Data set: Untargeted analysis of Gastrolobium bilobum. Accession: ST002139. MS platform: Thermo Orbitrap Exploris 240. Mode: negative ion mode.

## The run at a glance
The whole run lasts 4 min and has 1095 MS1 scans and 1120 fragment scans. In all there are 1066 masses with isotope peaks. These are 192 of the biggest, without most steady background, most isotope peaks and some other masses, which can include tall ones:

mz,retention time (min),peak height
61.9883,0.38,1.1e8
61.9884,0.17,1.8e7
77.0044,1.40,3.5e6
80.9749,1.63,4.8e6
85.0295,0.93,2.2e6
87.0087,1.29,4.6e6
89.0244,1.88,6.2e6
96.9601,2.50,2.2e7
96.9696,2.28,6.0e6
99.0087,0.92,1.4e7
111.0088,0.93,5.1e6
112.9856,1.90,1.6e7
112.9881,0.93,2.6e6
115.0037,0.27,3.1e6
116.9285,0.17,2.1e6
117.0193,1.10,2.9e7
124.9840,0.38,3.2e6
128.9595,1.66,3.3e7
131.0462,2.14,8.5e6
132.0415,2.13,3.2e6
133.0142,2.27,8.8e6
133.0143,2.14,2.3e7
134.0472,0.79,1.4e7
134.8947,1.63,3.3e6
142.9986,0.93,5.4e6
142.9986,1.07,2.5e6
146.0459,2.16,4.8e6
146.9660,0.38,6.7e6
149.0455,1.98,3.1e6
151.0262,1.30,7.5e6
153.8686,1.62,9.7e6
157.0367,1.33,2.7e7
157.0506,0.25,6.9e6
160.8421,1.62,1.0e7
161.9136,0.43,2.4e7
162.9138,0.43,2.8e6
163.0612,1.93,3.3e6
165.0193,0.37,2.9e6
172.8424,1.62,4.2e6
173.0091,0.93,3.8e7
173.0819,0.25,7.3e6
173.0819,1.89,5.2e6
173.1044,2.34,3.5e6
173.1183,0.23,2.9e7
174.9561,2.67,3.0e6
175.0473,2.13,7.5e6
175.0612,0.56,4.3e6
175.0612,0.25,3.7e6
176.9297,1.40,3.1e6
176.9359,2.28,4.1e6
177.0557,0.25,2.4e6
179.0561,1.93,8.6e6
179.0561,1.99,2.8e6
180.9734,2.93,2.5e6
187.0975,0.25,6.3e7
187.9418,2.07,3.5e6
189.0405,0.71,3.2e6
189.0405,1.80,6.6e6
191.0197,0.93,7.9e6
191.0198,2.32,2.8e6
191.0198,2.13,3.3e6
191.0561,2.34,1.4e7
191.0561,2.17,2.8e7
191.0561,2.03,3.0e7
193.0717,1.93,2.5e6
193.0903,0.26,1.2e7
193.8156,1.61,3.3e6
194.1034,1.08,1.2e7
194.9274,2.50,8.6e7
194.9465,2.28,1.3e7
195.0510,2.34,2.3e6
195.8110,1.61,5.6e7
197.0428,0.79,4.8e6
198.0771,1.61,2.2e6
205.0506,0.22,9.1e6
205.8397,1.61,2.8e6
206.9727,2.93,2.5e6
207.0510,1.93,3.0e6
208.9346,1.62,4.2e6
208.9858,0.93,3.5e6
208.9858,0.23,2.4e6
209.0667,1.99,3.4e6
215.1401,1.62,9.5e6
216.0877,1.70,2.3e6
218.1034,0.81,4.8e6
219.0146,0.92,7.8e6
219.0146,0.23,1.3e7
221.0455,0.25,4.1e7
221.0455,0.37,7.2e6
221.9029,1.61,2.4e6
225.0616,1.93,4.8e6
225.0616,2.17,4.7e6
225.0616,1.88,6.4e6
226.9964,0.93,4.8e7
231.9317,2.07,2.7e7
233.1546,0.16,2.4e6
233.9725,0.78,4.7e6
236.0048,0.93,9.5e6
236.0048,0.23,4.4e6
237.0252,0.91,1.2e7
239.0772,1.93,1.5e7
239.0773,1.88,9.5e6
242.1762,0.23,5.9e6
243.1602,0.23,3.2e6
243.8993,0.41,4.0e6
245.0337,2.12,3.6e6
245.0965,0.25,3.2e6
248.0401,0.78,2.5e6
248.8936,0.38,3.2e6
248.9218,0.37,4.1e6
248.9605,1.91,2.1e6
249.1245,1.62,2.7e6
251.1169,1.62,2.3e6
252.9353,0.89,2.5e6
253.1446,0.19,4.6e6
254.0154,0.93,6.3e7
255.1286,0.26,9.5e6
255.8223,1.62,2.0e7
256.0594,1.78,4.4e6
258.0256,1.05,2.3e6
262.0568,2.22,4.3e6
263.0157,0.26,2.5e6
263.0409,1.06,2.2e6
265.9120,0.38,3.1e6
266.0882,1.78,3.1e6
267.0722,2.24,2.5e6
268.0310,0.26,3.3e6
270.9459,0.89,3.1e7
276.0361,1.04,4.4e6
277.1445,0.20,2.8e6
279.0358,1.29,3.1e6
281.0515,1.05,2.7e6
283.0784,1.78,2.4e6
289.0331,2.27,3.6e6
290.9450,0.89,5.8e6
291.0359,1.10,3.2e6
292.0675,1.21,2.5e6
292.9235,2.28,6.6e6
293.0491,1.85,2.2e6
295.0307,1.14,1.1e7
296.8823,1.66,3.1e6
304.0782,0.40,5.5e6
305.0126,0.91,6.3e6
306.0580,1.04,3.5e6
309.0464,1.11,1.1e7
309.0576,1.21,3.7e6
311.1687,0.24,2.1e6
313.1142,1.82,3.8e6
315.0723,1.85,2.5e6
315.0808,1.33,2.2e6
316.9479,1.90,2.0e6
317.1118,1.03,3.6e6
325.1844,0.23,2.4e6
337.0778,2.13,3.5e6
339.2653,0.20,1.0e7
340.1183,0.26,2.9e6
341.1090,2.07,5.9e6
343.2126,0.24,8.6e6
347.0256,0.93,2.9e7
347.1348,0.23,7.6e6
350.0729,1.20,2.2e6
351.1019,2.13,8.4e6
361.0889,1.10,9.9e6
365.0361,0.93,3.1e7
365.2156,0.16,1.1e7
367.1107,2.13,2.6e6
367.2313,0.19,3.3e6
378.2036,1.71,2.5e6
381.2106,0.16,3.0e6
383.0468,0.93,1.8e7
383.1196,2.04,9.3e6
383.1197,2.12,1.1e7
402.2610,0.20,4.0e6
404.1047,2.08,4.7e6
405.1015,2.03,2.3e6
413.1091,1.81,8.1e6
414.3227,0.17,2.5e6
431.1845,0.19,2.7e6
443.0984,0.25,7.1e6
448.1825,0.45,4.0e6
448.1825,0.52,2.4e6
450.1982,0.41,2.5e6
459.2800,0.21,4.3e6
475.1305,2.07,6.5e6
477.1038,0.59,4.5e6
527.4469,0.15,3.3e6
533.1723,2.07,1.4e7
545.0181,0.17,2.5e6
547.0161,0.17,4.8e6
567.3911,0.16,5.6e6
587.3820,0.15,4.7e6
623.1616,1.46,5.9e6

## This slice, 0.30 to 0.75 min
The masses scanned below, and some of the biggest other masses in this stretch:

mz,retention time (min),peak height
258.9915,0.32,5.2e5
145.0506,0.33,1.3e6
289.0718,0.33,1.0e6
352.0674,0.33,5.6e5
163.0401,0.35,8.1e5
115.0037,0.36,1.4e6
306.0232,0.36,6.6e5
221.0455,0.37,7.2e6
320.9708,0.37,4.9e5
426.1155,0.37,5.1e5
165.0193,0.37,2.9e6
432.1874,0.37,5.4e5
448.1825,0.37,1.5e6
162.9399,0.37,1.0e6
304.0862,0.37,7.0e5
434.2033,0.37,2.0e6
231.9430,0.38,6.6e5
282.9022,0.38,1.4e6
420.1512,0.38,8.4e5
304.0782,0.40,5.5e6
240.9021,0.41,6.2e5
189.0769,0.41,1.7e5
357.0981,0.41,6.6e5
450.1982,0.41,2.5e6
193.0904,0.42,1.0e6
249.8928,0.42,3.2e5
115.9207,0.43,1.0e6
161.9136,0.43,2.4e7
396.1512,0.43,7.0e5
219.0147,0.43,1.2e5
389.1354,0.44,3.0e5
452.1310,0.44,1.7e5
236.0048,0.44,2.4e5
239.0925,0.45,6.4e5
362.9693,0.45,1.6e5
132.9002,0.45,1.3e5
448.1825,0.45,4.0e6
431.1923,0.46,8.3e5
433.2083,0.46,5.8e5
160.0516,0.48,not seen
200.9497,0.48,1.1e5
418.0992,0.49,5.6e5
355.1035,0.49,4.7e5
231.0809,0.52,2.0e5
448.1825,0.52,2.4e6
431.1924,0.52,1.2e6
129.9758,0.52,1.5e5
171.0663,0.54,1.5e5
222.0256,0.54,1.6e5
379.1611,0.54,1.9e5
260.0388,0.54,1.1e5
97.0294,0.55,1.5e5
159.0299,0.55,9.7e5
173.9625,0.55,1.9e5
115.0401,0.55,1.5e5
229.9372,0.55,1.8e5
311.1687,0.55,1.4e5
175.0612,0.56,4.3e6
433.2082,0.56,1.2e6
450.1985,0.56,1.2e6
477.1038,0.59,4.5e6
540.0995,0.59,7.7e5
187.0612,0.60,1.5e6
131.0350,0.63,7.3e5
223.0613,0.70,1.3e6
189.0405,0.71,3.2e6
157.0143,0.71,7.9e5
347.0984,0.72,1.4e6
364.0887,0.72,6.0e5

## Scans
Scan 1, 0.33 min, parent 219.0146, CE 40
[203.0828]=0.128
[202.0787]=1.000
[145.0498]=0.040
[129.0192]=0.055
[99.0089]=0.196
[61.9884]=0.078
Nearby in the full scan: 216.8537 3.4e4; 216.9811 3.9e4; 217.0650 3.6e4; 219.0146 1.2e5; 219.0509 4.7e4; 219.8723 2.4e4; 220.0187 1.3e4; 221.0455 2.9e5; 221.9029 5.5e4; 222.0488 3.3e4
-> Composition C7H7O8-; not identified further. A better scan would help confirm this. Much of the strong signal is not assigned to this ion.

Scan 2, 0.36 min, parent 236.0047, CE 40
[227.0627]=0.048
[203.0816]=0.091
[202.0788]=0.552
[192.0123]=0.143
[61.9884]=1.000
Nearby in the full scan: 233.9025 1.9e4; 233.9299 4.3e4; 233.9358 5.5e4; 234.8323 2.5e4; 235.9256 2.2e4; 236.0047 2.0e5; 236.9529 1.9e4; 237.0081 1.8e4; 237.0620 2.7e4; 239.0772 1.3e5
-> Tentative composition C6H6NO9-.

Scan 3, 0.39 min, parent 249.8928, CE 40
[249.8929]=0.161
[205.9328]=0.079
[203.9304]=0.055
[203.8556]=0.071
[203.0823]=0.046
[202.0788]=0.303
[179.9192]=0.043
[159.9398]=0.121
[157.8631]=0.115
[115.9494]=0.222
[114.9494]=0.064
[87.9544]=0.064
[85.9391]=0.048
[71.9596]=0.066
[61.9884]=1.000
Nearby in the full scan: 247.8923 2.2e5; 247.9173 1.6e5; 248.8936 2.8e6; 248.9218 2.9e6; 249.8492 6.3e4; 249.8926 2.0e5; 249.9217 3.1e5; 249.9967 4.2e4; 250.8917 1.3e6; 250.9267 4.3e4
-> Likely inorganic or metal-containing ion. The spectrum may be mixed.

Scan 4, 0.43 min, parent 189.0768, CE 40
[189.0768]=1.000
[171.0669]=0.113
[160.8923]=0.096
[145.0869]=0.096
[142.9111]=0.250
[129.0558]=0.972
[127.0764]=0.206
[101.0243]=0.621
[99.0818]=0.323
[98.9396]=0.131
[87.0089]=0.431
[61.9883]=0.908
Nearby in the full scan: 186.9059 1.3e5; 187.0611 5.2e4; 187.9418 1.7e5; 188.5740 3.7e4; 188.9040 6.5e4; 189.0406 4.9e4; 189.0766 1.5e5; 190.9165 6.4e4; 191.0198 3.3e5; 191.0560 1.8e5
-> Composition C8H13O5-; not identified further.
Peak assignments: 189.0768 = precursor | 171.0669 = C8H11O4- (loss of H2O) | 145.0869 = C7H13O3- (loss of CO2) | 129.0558 = C6H9O3- (loss of C2H4O2) | 127.0764 = C7H11O2- (loss of CH2O3) | 101.0243 = C4H5O3- (loss of C4H8O2) | 99.0818 = C6H11O- (loss of C2H2O4) | 87.0089 = C3H3O3- (loss of C5H10O2)

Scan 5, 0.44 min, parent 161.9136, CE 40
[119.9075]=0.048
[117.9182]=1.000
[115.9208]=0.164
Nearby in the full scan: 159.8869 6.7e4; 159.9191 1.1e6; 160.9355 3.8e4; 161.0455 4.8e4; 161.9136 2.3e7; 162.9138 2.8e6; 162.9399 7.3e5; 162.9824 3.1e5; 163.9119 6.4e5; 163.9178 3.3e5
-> Likely inorganic or metal-containing ion.

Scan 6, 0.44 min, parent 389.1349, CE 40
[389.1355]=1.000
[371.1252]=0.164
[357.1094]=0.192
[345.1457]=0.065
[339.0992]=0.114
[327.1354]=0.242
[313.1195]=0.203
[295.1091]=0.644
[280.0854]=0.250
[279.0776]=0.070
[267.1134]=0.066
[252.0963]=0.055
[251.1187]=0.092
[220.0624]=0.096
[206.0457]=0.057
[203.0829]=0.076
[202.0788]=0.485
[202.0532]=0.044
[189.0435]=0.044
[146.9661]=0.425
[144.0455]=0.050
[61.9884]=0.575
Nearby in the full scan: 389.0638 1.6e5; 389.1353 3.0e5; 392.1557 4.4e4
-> Precursor loses H2O to 371.1252, CH4O to 357.1094, CO2 to 345.1457. Candidate ion formulas, none certain: C19H21N2O7-, score 0.60. If C19H21N2O7-: assigned ions: 371.1252 C19H19N2O6-, 357.1094 C18H17N2O6-, 345.1457 C18H21N2O5-, 339.0992 C18H15N2O5-, 327.1354 C18H19N2O4-, 313.1195 C17H17N2O4-, 295.1091 C17H15N2O3-, 279.0776 C16H11N2O3-, 267.1134 C16H15N2O2-, 251.1187 C16H15N2O-, 220.0624 C11H10NO4-, 206.0457 C10H8NO4-, 144.0455 C9H6NO-.

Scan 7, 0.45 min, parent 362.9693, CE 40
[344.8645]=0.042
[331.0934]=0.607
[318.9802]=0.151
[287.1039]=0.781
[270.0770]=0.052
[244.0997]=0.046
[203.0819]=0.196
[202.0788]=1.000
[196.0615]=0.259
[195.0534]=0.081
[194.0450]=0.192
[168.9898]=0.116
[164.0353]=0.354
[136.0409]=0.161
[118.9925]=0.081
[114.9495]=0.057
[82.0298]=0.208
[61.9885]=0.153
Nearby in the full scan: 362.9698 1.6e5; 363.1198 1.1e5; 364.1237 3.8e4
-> Precursor loses CO2 to 318.9802. By mass alone: 82.0298 C4H4NO-.

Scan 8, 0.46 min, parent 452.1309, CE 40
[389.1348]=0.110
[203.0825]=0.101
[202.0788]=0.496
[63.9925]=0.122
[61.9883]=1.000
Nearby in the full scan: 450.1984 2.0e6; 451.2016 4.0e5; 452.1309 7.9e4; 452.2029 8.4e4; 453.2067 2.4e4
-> Candidate ion formulas, none certain: C19H22N3O10-, score 0.89. The spectrum may be mixed.

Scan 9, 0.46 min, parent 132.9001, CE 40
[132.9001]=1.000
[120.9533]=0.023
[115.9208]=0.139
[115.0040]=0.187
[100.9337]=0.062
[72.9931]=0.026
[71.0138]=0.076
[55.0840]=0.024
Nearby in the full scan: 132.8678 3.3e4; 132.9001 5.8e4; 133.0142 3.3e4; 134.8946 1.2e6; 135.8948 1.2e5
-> Not annotated. The spectrum may be mixed.

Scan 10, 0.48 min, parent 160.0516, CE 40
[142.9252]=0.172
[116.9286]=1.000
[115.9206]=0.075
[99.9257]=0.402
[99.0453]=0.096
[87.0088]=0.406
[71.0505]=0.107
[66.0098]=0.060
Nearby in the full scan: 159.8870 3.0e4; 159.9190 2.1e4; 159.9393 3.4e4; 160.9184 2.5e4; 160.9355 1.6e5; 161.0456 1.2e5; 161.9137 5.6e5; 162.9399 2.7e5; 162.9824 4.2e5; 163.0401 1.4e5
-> By mass alone: 99.0453 C5H7O2-.

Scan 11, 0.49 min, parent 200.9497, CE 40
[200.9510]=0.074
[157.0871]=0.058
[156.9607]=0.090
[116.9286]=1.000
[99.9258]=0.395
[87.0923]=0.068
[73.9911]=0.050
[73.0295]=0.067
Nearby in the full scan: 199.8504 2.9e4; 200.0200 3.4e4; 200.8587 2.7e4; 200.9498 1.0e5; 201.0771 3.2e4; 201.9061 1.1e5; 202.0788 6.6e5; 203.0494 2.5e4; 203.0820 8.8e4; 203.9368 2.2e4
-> Likely inorganic or metal-containing ion.

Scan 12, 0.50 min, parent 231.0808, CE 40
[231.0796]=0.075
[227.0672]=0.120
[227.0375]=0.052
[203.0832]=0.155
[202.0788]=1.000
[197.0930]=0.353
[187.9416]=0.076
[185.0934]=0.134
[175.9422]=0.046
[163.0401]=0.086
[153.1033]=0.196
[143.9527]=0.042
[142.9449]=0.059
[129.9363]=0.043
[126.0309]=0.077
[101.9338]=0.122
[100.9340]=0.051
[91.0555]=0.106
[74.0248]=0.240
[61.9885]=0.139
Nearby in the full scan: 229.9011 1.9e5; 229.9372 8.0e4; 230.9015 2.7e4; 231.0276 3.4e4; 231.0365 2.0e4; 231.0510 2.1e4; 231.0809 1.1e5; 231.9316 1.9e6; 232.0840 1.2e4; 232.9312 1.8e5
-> Precursor loses H2S to 197.0930. Candidate ion formulas, none certain: C9H15N2O3S-, score 0.51. If C9H15N2O3S-: peaks explained: 197.0930 C9H13N2O3-, 185.0934 C8H13N2O3-, 153.1033 C8H13N2O-, 91.0555 C7H7-, 74.0248 C2H4NO2-.

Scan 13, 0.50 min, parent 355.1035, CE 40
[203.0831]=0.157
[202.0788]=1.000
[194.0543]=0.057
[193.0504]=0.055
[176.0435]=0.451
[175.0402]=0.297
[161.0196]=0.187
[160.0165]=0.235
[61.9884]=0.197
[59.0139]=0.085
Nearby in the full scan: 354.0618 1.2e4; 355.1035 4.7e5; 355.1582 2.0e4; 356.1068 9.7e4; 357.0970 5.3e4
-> Composition C16H19O9-; not identified further. A better scan would help confirm this. Much of the strong signal is not assigned to this ion.

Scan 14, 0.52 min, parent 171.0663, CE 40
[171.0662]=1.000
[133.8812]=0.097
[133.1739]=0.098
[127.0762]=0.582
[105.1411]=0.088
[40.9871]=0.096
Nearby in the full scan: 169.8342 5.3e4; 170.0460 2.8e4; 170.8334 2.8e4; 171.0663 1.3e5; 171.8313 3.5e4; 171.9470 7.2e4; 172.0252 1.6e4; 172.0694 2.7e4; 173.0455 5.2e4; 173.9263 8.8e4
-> Likely formula C8H12O4 ([M-H]-, ion C8H11O4-).
Peak assignments: 171.0662 = precursor | 127.0762 = C7H11O2- (loss of CO2)
Possible structures for C8H12O4 [M-H]- (probability): 1,4-Cyclohexanedicarboxylic acid, O=C(O)C1CCC(C(=O)O)CC1 0.34 | other 0.66

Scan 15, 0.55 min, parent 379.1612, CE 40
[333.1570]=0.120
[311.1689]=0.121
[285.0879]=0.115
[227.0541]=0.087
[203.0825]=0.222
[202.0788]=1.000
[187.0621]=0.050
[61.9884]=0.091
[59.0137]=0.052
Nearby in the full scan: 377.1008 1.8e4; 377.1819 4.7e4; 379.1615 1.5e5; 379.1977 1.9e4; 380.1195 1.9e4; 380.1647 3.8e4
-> Precursor loses CH2O2 to 333.1570. By mass alone: 59.0137 C2H3O2-.

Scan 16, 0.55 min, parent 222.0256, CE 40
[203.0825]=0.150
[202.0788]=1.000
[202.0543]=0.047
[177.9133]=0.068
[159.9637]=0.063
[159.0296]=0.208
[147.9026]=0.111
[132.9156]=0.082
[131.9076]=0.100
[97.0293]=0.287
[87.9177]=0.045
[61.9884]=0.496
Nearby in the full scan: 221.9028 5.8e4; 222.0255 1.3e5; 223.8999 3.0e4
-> By mass alone: 159.0296 C6H7O5-.

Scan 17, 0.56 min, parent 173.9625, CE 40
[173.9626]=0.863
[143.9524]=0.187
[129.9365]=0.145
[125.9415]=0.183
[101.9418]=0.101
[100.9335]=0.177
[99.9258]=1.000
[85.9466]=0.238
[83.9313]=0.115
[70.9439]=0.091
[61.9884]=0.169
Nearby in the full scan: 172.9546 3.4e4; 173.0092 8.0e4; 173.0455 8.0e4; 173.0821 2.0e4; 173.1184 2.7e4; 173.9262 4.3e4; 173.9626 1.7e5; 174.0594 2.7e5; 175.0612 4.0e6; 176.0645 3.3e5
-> Likely inorganic or metal-containing ion. The spectrum may be mixed.

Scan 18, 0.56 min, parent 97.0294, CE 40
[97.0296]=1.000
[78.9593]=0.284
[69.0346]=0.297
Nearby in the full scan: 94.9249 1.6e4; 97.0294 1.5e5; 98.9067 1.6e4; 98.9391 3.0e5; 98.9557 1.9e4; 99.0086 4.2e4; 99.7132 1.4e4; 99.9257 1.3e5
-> Likely formula C5H6O2 ([M-H]-, ion C5H5O2-).
Peak assignments: 97.0296 = precursor | 69.0346 = C4H5O- (loss of CO)

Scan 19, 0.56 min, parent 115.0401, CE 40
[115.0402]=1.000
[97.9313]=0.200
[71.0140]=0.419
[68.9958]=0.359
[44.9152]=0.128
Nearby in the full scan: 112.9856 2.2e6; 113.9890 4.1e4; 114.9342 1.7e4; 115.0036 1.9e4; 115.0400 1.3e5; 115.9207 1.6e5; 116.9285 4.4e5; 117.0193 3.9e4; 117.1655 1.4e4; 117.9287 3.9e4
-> Likely formula C5H8O3 ([M-H]-, ion C5H7O3-).

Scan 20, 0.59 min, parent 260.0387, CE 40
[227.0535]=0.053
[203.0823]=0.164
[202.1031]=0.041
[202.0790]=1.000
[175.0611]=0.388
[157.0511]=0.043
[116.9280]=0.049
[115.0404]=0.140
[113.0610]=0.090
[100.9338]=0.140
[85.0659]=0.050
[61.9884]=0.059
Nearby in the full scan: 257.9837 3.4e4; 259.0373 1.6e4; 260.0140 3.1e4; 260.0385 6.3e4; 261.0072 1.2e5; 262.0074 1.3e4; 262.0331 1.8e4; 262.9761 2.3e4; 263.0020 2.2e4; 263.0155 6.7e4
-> No confident match or formula.

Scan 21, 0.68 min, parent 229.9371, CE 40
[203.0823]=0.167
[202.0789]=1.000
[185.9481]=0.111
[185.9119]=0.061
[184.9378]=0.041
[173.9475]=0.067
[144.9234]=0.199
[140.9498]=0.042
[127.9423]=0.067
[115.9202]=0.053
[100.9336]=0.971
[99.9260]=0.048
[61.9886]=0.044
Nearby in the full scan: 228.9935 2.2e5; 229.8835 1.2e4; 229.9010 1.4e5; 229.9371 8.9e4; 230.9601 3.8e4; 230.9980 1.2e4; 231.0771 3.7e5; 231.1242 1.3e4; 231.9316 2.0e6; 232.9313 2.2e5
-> Likely inorganic or metal-containing ion. The spectrum may be mixed.

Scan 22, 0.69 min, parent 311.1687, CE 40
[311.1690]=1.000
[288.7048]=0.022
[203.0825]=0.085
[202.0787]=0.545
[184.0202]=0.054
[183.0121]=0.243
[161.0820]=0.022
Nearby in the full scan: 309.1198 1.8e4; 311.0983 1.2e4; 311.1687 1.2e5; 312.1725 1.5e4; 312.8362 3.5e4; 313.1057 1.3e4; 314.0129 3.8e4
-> Likely formula C17H28O3S ([M-H]-, ion C17H27O3S-).

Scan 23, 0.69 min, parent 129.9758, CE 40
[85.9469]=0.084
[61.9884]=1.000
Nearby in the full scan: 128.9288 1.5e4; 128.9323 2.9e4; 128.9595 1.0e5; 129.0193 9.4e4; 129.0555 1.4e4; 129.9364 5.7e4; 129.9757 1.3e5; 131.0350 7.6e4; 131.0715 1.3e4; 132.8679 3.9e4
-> Probably not a sample metabolite as such: salt cluster ion, CHNO5Na-.

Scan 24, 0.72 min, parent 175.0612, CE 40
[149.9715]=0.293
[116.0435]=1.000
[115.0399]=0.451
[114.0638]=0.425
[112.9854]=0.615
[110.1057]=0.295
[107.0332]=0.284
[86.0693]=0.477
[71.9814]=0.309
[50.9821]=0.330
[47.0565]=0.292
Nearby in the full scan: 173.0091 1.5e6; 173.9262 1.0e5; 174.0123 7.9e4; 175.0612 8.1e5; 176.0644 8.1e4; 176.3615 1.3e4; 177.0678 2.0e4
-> Composition C7H11O5-; not identified further. Much of the strong signal is not assigned to this ion.

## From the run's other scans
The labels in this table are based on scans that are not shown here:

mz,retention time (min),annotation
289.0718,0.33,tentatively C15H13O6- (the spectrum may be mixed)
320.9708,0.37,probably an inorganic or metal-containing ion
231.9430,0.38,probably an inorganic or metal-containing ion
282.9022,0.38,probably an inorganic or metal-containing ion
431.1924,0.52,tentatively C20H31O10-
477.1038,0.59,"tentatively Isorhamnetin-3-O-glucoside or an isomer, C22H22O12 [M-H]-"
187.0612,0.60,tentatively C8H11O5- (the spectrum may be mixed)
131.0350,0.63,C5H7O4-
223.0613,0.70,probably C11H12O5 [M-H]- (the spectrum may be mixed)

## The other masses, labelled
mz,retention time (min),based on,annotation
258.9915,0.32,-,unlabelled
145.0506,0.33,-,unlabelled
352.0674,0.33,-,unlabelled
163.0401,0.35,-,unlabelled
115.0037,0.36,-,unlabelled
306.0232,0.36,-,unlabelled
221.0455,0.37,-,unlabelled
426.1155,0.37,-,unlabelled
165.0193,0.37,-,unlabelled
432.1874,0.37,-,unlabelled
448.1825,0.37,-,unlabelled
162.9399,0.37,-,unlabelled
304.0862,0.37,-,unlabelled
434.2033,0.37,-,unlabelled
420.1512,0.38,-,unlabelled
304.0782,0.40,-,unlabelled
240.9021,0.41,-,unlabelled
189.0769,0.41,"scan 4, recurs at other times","C8H13O5- (perhaps background, or a peak's tail)"
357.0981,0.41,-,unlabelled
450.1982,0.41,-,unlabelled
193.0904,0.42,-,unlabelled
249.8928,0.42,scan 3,probably an inorganic or metal-containing ion
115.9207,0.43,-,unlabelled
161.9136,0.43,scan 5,probably an inorganic or metal-containing ion
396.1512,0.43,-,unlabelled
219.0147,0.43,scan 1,probably C7H7O8- (the spectrum may be mixed)
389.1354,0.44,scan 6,unlabelled
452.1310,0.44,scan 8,unlabelled
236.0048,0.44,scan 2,tentatively C6H6NO9-
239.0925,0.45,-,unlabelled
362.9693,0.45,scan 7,unlabelled
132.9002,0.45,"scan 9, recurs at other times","unlabelled (perhaps background, or a peak's tail)"
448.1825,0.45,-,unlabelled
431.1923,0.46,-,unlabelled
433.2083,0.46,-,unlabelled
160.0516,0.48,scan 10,unlabelled
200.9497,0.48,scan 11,probably an inorganic or metal-containing ion
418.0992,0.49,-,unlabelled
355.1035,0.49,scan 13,probably C16H19O9- (the spectrum may be mixed)
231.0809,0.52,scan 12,unlabelled
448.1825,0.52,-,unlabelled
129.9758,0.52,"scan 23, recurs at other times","probably a salt cluster ion (perhaps background, or a peak's tail)"
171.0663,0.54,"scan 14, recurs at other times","probably C8H12O4 [M-H]- (perhaps background, or a peak's tail)"
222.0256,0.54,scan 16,unlabelled
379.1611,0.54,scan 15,unlabelled
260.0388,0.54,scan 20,unlabelled
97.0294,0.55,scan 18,probably C5H6O2 [M-H]-
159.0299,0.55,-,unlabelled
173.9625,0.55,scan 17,probably an inorganic or metal-containing ion
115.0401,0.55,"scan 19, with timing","C5H7O3-, probably an in-source fragment of the molecule that gives 175.0612 (C7H11O5-)"
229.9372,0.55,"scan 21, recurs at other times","probably an inorganic or metal-containing ion (perhaps background, or a peak's tail)"
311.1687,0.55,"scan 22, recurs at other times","probably C17H28O3S [M-H]- (perhaps background, or a peak's tail)"
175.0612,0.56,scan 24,probably C7H11O5- (the spectrum may be mixed)
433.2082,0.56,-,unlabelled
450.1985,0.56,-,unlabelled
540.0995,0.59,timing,probably [M+NO3]- of the molecule that gives 477.1038 (tentatively Isorhamnetin-3-O-glucoside or an isomer)
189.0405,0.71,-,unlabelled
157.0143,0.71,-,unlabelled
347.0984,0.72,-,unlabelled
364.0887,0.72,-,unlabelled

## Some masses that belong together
- At 0.59 min, 2 masses probably come from one molecule, tentatively Isorhamnetin-3-O-glucoside or an isomer (C22H22O12): 477.1038 [M-H]- and 540.0995 [M+NO3]-.